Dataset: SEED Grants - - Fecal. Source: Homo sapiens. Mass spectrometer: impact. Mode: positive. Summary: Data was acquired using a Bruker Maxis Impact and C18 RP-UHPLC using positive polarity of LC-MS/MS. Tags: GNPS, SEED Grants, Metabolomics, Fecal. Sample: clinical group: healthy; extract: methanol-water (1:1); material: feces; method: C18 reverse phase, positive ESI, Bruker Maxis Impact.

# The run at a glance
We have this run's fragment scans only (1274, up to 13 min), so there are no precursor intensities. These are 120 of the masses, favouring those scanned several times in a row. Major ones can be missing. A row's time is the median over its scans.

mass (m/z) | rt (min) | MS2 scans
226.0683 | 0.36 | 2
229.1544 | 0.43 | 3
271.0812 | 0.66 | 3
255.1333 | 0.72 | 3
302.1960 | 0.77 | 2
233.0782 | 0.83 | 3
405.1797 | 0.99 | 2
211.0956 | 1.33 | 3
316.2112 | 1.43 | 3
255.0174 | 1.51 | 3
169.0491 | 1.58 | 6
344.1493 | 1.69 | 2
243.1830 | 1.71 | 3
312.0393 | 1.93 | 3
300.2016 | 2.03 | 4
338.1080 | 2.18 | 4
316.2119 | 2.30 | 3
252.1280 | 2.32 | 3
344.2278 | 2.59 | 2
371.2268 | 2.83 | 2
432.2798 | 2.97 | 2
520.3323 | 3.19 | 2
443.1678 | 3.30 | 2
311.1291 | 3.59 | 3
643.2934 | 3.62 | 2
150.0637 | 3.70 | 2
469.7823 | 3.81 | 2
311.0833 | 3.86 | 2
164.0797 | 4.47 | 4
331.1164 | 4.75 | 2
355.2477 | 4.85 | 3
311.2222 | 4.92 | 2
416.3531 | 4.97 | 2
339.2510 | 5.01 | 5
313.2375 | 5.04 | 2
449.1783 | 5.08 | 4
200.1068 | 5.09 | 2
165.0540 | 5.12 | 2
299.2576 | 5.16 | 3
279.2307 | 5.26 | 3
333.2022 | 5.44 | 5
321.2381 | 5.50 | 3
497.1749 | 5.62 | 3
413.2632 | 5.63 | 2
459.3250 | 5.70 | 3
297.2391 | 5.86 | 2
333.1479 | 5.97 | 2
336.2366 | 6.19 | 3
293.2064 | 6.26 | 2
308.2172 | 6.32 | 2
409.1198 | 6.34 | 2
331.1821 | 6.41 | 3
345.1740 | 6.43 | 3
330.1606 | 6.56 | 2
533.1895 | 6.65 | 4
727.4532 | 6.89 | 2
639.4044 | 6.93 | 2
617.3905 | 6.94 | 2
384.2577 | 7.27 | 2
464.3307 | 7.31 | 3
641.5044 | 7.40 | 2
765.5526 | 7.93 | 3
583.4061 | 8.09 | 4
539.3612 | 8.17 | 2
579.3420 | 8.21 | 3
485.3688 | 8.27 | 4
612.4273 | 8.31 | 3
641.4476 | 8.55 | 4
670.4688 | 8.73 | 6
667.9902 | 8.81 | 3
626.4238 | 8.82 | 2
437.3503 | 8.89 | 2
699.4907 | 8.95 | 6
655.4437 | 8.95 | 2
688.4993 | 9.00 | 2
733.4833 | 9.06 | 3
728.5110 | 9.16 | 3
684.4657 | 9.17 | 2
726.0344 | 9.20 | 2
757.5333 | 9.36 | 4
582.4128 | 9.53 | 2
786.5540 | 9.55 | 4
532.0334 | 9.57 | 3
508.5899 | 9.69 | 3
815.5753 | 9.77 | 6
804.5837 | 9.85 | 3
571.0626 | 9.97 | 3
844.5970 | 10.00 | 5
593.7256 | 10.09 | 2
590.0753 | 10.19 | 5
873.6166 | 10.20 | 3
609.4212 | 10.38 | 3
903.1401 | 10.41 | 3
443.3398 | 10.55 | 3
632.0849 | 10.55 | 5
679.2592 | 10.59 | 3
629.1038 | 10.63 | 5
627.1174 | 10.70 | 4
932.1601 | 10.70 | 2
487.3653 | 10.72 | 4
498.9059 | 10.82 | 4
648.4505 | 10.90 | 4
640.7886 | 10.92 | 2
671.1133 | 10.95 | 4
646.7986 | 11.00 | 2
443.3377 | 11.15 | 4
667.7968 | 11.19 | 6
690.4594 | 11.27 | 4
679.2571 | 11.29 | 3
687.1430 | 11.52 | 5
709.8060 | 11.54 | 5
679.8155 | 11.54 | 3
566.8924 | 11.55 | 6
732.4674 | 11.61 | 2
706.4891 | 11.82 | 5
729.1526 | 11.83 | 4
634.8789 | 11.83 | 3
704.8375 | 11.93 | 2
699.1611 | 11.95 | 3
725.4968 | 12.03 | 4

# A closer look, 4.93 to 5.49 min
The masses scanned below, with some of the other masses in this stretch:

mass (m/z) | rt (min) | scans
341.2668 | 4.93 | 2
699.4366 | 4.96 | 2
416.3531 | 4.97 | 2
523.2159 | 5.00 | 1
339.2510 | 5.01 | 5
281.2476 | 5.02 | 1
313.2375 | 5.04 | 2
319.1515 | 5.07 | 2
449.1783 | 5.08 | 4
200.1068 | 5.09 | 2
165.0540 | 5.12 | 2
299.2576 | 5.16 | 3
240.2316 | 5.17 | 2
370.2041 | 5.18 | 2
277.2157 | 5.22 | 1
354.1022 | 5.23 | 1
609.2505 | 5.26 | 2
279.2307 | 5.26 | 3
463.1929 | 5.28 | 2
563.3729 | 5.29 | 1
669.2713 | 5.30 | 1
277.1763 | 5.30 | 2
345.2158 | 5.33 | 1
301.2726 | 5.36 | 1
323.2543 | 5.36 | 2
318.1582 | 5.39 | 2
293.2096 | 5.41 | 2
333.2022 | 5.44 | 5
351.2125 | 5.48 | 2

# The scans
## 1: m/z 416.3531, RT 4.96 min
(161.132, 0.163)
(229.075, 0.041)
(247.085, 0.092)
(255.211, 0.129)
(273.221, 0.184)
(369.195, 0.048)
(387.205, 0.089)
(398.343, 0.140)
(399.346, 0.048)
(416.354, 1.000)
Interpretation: Likely Tomatidine, CC1CCC2(NC1)OC1CC3C4CCC5CC(O)CCC5(C)C4CCC3(C)C1C2C (C27H45NO2, [M+H]+).
Chance of each structure for C27H45NO2 [M+H]+: Tomatidine, CC1CCC2(NC1)OC1CC3C4CCC5CC(O)CCC5(C)C4CCC3(C)C1C2C (0.86); something else (0.14)
Annotated peaks: 161.132 = C12H17+; 255.211 = C19H27+; 273.221 = C19H29O+; 398.343 = C27H44NO+ (H2O lost); 416.354 = C27H46NO2+ (precursor)

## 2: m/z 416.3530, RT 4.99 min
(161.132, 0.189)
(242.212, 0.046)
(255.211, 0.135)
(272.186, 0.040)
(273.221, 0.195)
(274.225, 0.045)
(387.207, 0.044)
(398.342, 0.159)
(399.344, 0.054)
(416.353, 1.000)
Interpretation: Formula C27H45NO2, ion [M+H]+. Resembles Tomatidine (C1C(O)CCC2(C)C1CCC1C2CCC2(C)C1CC1OC3(CCC(C)CN3)C(C)C12) but not peak for peak; possibly an isomer.
Annotated peaks: 161.132 = C12H17+; 255.211 = C19H27+; 273.221 = C19H29O+; 398.342 = C27H44NO+ (H2O lost); 416.353 = C27H46NO2+ (precursor)

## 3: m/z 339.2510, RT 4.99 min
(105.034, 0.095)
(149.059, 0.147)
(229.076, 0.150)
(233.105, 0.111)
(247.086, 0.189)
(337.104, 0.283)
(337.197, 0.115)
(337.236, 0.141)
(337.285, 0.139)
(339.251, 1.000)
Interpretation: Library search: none. No confident formula.

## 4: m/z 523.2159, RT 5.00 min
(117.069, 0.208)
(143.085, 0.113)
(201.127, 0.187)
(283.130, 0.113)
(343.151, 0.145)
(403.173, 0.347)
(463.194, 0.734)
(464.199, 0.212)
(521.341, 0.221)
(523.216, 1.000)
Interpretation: C24H36NaO11+; most likely C24H36O11 as [M+Na]+. No structure assigned.
Annotated peaks: 117.069 = C9H9+; 143.085 = C11H11+; 201.127 = C14H17O+; 343.151 = C18H24NaO5+

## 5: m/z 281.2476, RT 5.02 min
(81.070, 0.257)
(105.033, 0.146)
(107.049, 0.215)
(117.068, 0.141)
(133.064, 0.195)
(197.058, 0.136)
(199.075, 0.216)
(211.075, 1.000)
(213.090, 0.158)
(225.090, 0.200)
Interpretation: Tentative composition C18H33O2+. Another ion of the same compound would help confirm this. Some main peaks are unassigned, so the spectrum may be mixed.

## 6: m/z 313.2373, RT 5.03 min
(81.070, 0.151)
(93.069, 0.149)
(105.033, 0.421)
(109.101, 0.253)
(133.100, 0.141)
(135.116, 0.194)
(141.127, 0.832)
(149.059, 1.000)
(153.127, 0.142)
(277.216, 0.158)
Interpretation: Ion formula C18H33O4+; adduct and structure open.
Annotated peaks: 81.070 = C6H9+; 93.069 = C7H9+; 105.033 = C7H5O+; 109.101 = C8H13+; 133.100 = C10H13+; 135.116 = C10H15+; 141.127 = C9H17O+; 149.059 = C9H9O2+; 153.127 = C10H17O+; 277.216 = C18H29O2+ (2 H2O lost)

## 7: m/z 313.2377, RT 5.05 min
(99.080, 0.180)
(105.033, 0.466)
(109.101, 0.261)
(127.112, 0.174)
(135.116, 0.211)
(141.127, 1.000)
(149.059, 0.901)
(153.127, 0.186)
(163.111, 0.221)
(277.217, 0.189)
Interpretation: Tentative composition C18H33O4+.
Annotated peaks: 99.080 = C6H11O+; 105.033 = C7H5O+; 109.101 = C8H13+; 127.112 = C8H15O+; 135.116 = C10H15+; 141.127 = C9H17O+; 149.059 = C9H9O2+; 153.127 = C10H17O+; 163.111 = C11H15O+; 277.217 = C18H29O2+ (2 H2O lost)

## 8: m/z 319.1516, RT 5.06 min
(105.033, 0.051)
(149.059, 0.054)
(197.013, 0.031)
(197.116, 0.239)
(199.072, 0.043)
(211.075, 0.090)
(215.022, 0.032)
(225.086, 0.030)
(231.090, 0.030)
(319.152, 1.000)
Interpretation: Tentative composition C16H24NaO5+.
Annotated peaks: 149.059 = C9H9O2+; 199.072 = C11H12NaO2+; 319.152 = C16H24NaO5+ (precursor)

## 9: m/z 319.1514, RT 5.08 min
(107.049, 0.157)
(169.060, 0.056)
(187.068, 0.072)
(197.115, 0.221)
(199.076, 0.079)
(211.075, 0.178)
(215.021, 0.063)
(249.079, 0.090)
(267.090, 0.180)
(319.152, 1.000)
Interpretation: Tentative composition C16H24NaO5+. The call may need more than this one scan.

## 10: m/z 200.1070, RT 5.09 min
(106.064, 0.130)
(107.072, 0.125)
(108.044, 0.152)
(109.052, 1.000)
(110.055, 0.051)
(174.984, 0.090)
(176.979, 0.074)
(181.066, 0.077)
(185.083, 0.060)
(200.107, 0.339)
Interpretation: C13H14NO+; most likely C13H13NO as [M+H]+. No structure assigned. Likely class: Benzene and substituted derivatives.
Annotated peaks: 106.064 = C7H8N+ (C6H6O lost); 108.044 = C6H6NO+ (C7H8 lost); 200.107 = C13H14NO+ (precursor)

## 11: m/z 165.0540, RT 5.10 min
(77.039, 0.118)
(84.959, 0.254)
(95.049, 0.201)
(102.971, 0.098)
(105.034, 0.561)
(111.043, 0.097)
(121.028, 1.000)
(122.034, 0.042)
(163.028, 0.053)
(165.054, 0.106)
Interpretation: Ion formula C9H9O3+; adduct and structure open.
Annotated peaks: 77.039 = C6H5+ (C3H4O3 lost); 95.049 = C6H7O+ (C3H2O2 lost); 105.034 = C7H5O+ (C2H4O2 lost); 111.043 = C6H7O2+ (C3H2O lost); 121.028 = C7H5O2+ (C2H4O lost); 165.054 = C9H9O3+ (precursor)

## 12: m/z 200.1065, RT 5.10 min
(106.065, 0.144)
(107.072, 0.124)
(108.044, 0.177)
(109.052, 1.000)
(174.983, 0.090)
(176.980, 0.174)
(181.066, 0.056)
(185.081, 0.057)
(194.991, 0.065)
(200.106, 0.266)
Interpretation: C13H14NO+; most likely C13H13NO as [M+H]+. No structure assigned.
Annotated peaks: 106.065 = C7H8N+ (C6H6O lost); 108.044 = C6H6NO+ (C7H8 lost); 200.106 = C13H14NO+ (precursor)

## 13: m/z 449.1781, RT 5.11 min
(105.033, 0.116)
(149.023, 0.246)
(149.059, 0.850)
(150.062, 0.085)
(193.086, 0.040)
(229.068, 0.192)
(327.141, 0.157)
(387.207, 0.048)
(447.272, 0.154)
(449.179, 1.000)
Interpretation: Tentative composition C21H30NaO9+.
Annotated peaks: 105.033 = C7H5O+; 149.023 = C8H5O3+; 149.059 = C9H9O2+; 193.086 = C11H13O3+; 449.179 = C21H30NaO9+ (precursor)

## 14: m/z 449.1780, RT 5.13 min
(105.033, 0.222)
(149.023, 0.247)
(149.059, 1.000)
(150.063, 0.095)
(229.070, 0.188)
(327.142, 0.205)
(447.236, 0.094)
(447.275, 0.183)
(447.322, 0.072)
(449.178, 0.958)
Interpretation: Tentative composition C21H30NaO9+.
Annotated peaks: 105.033 = C7H5O+; 149.023 = C8H5O3+; 149.059 = C9H9O2+; 449.178 = C21H30NaO9+ (precursor)

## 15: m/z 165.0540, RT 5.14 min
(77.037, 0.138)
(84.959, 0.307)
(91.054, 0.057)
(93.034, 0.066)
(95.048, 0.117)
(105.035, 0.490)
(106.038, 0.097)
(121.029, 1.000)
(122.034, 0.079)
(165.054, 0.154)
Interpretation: Ion formula C9H9O3+; adduct and structure open.
Annotated peaks: 77.037 = C6H5+ (C3H4O3 lost); 91.054 = C7H7+ (C2H2O3 lost); 93.034 = C6H5O+ (C3H4O2 lost); 95.048 = C6H7O+ (C3H2O2 lost); 105.035 = C7H5O+ (C2H4O2 lost); 121.029 = C7H5O2+ (C2H4O lost); 165.054 = C9H9O3+ (precursor)

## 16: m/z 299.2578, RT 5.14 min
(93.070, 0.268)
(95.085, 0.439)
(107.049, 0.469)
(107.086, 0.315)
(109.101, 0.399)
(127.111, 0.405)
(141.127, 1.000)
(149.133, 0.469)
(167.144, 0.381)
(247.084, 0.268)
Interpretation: Ion formula C18H35O3+; adduct and structure open.
Annotated peaks: 93.070 = C7H9+; 95.085 = C7H11+; 107.049 = C7H7O+; 107.086 = C8H11+; 109.101 = C8H13+; 127.111 = C8H15O+; 141.127 = C9H17O+; 149.133 = C11H17+; 167.144 = C11H19O+

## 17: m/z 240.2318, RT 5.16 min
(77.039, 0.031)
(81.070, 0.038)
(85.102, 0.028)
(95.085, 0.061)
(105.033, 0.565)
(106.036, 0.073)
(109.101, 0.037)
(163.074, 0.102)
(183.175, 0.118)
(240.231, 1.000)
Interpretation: Tentative composition C15H30NO+.

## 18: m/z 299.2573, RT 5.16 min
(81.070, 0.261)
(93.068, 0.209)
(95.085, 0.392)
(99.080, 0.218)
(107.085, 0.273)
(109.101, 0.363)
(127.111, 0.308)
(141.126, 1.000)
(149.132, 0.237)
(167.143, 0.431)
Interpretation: Ion formula C18H35O3+; adduct and structure open.
Annotated peaks: 81.070 = C6H9+; 93.068 = C7H9+; 95.085 = C7H11+; 99.080 = C6H11O+; 107.085 = C8H11+; 109.101 = C8H13+; 127.111 = C8H15O+; 141.126 = C9H17O+; 149.132 = C11H17+; 167.143 = C11H19O+

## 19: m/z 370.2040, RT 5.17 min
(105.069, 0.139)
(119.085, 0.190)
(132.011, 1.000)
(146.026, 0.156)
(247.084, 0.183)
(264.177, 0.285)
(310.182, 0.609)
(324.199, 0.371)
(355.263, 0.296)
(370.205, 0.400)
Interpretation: Tentative composition C19H32NO4S+.
Annotated peaks: 105.069 = C8H9+; 119.085 = C9H11+; 132.011 = C4H6NO2S+; 146.026 = C5H8NO2S+; 310.182 = C17H28NO2S+ (C2H4O2 lost); 324.199 = C18H30NO2S+ (CH2O2 lost); 370.205 = C19H32NO4S+ (precursor)

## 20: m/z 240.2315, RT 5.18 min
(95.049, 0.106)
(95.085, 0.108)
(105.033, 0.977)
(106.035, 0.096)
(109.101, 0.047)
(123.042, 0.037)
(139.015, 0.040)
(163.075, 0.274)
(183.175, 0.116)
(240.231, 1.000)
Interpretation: Tentative composition C15H30NO+. A better scan would help confirm this.

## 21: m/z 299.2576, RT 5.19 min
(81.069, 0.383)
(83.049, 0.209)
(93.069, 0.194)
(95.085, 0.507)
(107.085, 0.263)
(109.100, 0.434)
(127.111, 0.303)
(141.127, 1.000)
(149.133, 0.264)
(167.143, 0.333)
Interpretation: C18H35O3+; most likely C18H34O3 as [M+H]+. No structure assigned.
Chance of each structure for C18H34O3 [M+H]+: 10-Oxooctadecanoic acid, CCCCCCCCC(=O)CCCCCCCCC(=O)O (0.35); something else (0.65)
Annotated peaks: 81.069 = C6H9+; 83.049 = C5H7O+; 93.069 = C7H9+; 95.085 = C7H11+; 107.085 = C8H11+; 109.100 = C8H13+; 127.111 = C8H15O+; 141.127 = C9H17O+; 149.133 = C11H17+; 167.143 = C11H19O+

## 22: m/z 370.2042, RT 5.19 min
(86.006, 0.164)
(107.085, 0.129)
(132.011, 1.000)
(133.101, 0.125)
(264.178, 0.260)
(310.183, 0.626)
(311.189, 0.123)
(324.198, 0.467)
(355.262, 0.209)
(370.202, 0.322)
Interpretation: C19H32NO4S+; most likely C19H31NO4S as [M+H]+. No structure assigned. Likely class: Carboxylic acids and derivatives. A better scan would help confirm this.
Annotated peaks: 86.006 = C3H4NS+; 107.085 = C8H11+; 132.011 = C4H6NO2S+; 133.101 = C10H13+; 264.178 = C16H26NS+; 310.183 = C17H28NO2S+ (C2H4O2 lost); 324.198 = C18H30NO2S+ (CH2O2 lost); 370.202 = C19H32NO4S+ (precursor)

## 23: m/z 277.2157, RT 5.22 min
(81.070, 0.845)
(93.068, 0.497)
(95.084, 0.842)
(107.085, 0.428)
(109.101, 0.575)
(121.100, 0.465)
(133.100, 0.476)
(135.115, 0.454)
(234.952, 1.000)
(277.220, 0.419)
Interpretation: Ion formula C18H29O2+; adduct and structure open.
Annotated peaks: 81.070 = C6H9+; 93.068 = C7H9+; 95.084 = C7H11+; 107.085 = C8H11+; 109.101 = C8H13+; 121.100 = C9H13+; 133.100 = C10H13+; 135.115 = C10H15+

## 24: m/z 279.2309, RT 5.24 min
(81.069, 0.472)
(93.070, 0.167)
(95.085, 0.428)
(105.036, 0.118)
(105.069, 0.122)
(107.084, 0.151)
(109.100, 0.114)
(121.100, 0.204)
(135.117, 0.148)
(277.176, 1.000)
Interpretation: Tentative composition C18H31O2+. A better scan would help confirm this.
Annotated peaks: 81.069 = C6H9+; 93.070 = C7H9+; 95.085 = C7H11+; 105.069 = C8H9+; 107.084 = C8H11+; 109.100 = C8H13+; 121.100 = C9H13+; 135.117 = C10H15+

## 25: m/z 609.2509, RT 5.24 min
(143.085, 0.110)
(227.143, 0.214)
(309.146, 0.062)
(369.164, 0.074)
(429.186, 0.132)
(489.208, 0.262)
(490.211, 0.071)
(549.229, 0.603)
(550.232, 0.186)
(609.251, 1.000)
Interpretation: C28H42NaO13+; most likely C28H42O13 as [M+Na]+. No structure assigned. A better scan would help confirm this.
Annotated peaks: 143.085 = C11H11+; 227.143 = C16H19O+; 369.164 = C20H26NaO5+; 429.186 = C22H30NaO7+; 549.229 = C26H38NaO11+ (C2H4O2 lost); 609.251 = C28H42NaO13+ (precursor)

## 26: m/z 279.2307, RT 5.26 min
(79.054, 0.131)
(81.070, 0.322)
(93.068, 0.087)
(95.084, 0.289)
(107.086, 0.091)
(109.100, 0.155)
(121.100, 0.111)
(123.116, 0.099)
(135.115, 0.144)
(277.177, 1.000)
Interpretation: Tentative composition C18H31O2+. A better scan would help confirm this.
Annotated peaks: 79.054 = C6H7+; 81.070 = C6H9+; 93.068 = C7H9+; 95.084 = C7H11+; 107.086 = C8H11+; 109.100 = C8H13+; 121.100 = C9H13+; 123.116 = C9H15+; 135.115 = C10H15+

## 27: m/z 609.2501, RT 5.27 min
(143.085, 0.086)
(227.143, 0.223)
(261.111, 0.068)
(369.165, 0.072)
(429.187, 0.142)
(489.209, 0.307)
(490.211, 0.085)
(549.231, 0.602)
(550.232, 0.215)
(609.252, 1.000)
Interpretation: C28H42NaO13+; most likely C28H42O13 as [M+Na]+. No structure assigned.
Annotated peaks: 143.085 = C11H11+; 227.143 = C16H19O+; 369.165 = C20H26NaO5+; 429.187 = C22H30NaO7+; 609.252 = C28H42NaO13+ (precursor)

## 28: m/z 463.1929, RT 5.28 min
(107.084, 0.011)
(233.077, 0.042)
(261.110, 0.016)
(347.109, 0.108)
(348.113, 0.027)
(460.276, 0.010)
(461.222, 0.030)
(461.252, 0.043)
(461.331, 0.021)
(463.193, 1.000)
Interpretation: C22H32NaO9+; most likely C22H32O9 as [M+Na]+. No structure assigned. A better scan would help confirm this.
Annotated peaks: 347.109 = C16H20NaO7+; 463.193 = C22H32NaO9+ (precursor)

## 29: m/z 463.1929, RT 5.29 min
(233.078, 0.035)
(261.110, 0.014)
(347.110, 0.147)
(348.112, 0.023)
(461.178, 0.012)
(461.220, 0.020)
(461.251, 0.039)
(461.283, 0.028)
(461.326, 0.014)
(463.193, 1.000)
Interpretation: C22H32NaO9+; most likely C22H32O9 as [M+Na]+. No structure assigned.
Annotated peaks: 347.110 = C16H20NaO7+; 463.193 = C22H32NaO9+ (precursor)

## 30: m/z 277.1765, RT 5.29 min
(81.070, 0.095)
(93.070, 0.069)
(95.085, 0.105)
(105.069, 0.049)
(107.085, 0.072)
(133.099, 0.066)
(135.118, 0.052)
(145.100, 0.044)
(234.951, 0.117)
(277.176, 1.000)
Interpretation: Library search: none. No confident formula. By mass alone: 135.118 C10H15+.

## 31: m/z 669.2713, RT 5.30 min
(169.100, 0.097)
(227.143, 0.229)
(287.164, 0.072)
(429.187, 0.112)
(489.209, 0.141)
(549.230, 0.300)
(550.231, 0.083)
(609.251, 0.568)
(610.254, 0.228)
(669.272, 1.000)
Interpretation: C30H46NaO15+; most likely C30H46O15 as [M+Na]+. No structure assigned.
Annotated peaks: 169.100 = C13H13+; 227.143 = C16H19O+; 287.164 = C18H23O3+; 429.187 = C22H30NaO7+; 489.209 = C24H34NaO9+; 669.272 = C30H46NaO15+ (precursor)

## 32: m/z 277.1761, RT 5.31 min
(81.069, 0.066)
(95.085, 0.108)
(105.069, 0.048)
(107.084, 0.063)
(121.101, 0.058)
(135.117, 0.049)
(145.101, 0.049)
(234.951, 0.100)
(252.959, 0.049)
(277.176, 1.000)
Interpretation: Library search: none. No confident formula. By mass alone: 135.117 C10H15+.

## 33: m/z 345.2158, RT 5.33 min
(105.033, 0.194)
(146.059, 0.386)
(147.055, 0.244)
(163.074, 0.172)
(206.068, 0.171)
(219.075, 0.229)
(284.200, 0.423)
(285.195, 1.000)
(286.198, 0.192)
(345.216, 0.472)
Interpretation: C20H29N2O3+; most likely C20H28N2O3 as [M+H]+. No structure assigned.
Annotated peaks: 105.033 = C7H5O+; 146.059 = C9H8NO+; 147.055 = C8H7N2O+; 163.074 = C10H11O2+; 219.075 = C11H11N2O3+; 284.200 = C19H26NO+ (CH3NO2 lost); 285.195 = C18H25N2O+ (C2H4O2 lost); 345.216 = C20H29N2O3+ (precursor)

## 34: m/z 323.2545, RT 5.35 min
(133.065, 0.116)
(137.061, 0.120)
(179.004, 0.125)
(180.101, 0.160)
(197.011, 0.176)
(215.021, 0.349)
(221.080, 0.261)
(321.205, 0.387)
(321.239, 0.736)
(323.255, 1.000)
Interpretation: Ion formula C18H36NaO3+; adduct and structure open. Another ion of the same compound would help confirm this.

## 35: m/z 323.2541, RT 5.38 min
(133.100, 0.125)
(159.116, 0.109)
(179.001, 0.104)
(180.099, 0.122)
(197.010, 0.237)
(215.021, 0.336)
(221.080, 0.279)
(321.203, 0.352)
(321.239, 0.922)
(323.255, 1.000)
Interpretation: Ion formula C18H36NaO3+; adduct and structure open. Another ion of the same compound would help confirm this.

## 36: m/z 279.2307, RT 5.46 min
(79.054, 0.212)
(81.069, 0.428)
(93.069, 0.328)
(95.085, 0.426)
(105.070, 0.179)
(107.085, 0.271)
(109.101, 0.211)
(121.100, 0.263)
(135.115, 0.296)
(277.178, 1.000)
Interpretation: Tentative composition C18H31O2+. A better scan would help confirm this.
Annotated peaks: 79.054 = C6H7+; 81.069 = C6H9+; 93.069 = C7H9+; 95.085 = C7H11+; 105.070 = C8H9+; 107.085 = C8H11+; 109.101 = C8H13+; 121.100 = C9H13+; 135.115 = C10H15+

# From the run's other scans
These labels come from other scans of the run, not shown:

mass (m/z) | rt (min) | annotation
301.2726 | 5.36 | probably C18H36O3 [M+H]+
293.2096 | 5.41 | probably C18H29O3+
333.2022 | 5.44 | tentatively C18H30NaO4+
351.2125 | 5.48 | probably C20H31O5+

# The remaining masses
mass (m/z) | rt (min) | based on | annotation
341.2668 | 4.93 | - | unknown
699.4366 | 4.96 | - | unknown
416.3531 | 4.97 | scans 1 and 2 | likely Tomatidine, C27H45NO2 [M+H]+
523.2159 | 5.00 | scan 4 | probably C24H36O11 [M+Na]+
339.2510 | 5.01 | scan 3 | unknown
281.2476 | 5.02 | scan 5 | tentatively C18H33O2+ (the spectrum may be mixed)
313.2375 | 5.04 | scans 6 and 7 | C18H33O4+
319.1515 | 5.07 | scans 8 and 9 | tentatively C16H24NaO5+
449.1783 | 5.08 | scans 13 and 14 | tentatively C21H30NaO9+
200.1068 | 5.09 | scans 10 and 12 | probably C13H13NO [M+H]+
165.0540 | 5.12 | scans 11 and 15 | C9H9O3+
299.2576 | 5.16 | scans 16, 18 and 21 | probably C18H34O3 [M+H]+
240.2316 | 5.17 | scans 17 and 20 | tentatively C15H30NO+
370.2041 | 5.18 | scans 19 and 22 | probably C19H31NO4S [M+H]+
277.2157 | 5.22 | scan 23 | C18H29O2+
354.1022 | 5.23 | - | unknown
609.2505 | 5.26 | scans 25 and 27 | probably C28H42O13 [M+Na]+
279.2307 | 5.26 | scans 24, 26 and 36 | tentatively C18H31O2+
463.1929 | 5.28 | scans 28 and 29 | probably C22H32O9 [M+Na]+
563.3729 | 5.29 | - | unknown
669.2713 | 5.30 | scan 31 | probably C30H46O15 [M+Na]+
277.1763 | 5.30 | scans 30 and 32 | unknown
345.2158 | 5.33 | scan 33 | probably C20H28N2O3 [M+H]+
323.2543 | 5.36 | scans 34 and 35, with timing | probably [M+Na]+ of the molecule that gives 301.2726 (C18H36O3)
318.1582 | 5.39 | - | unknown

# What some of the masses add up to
- At 5.36 min, 2 masses probably come from one molecule, C18H36O3: 301.2726 [M+H]+ and 323.2543 [M+Na]+.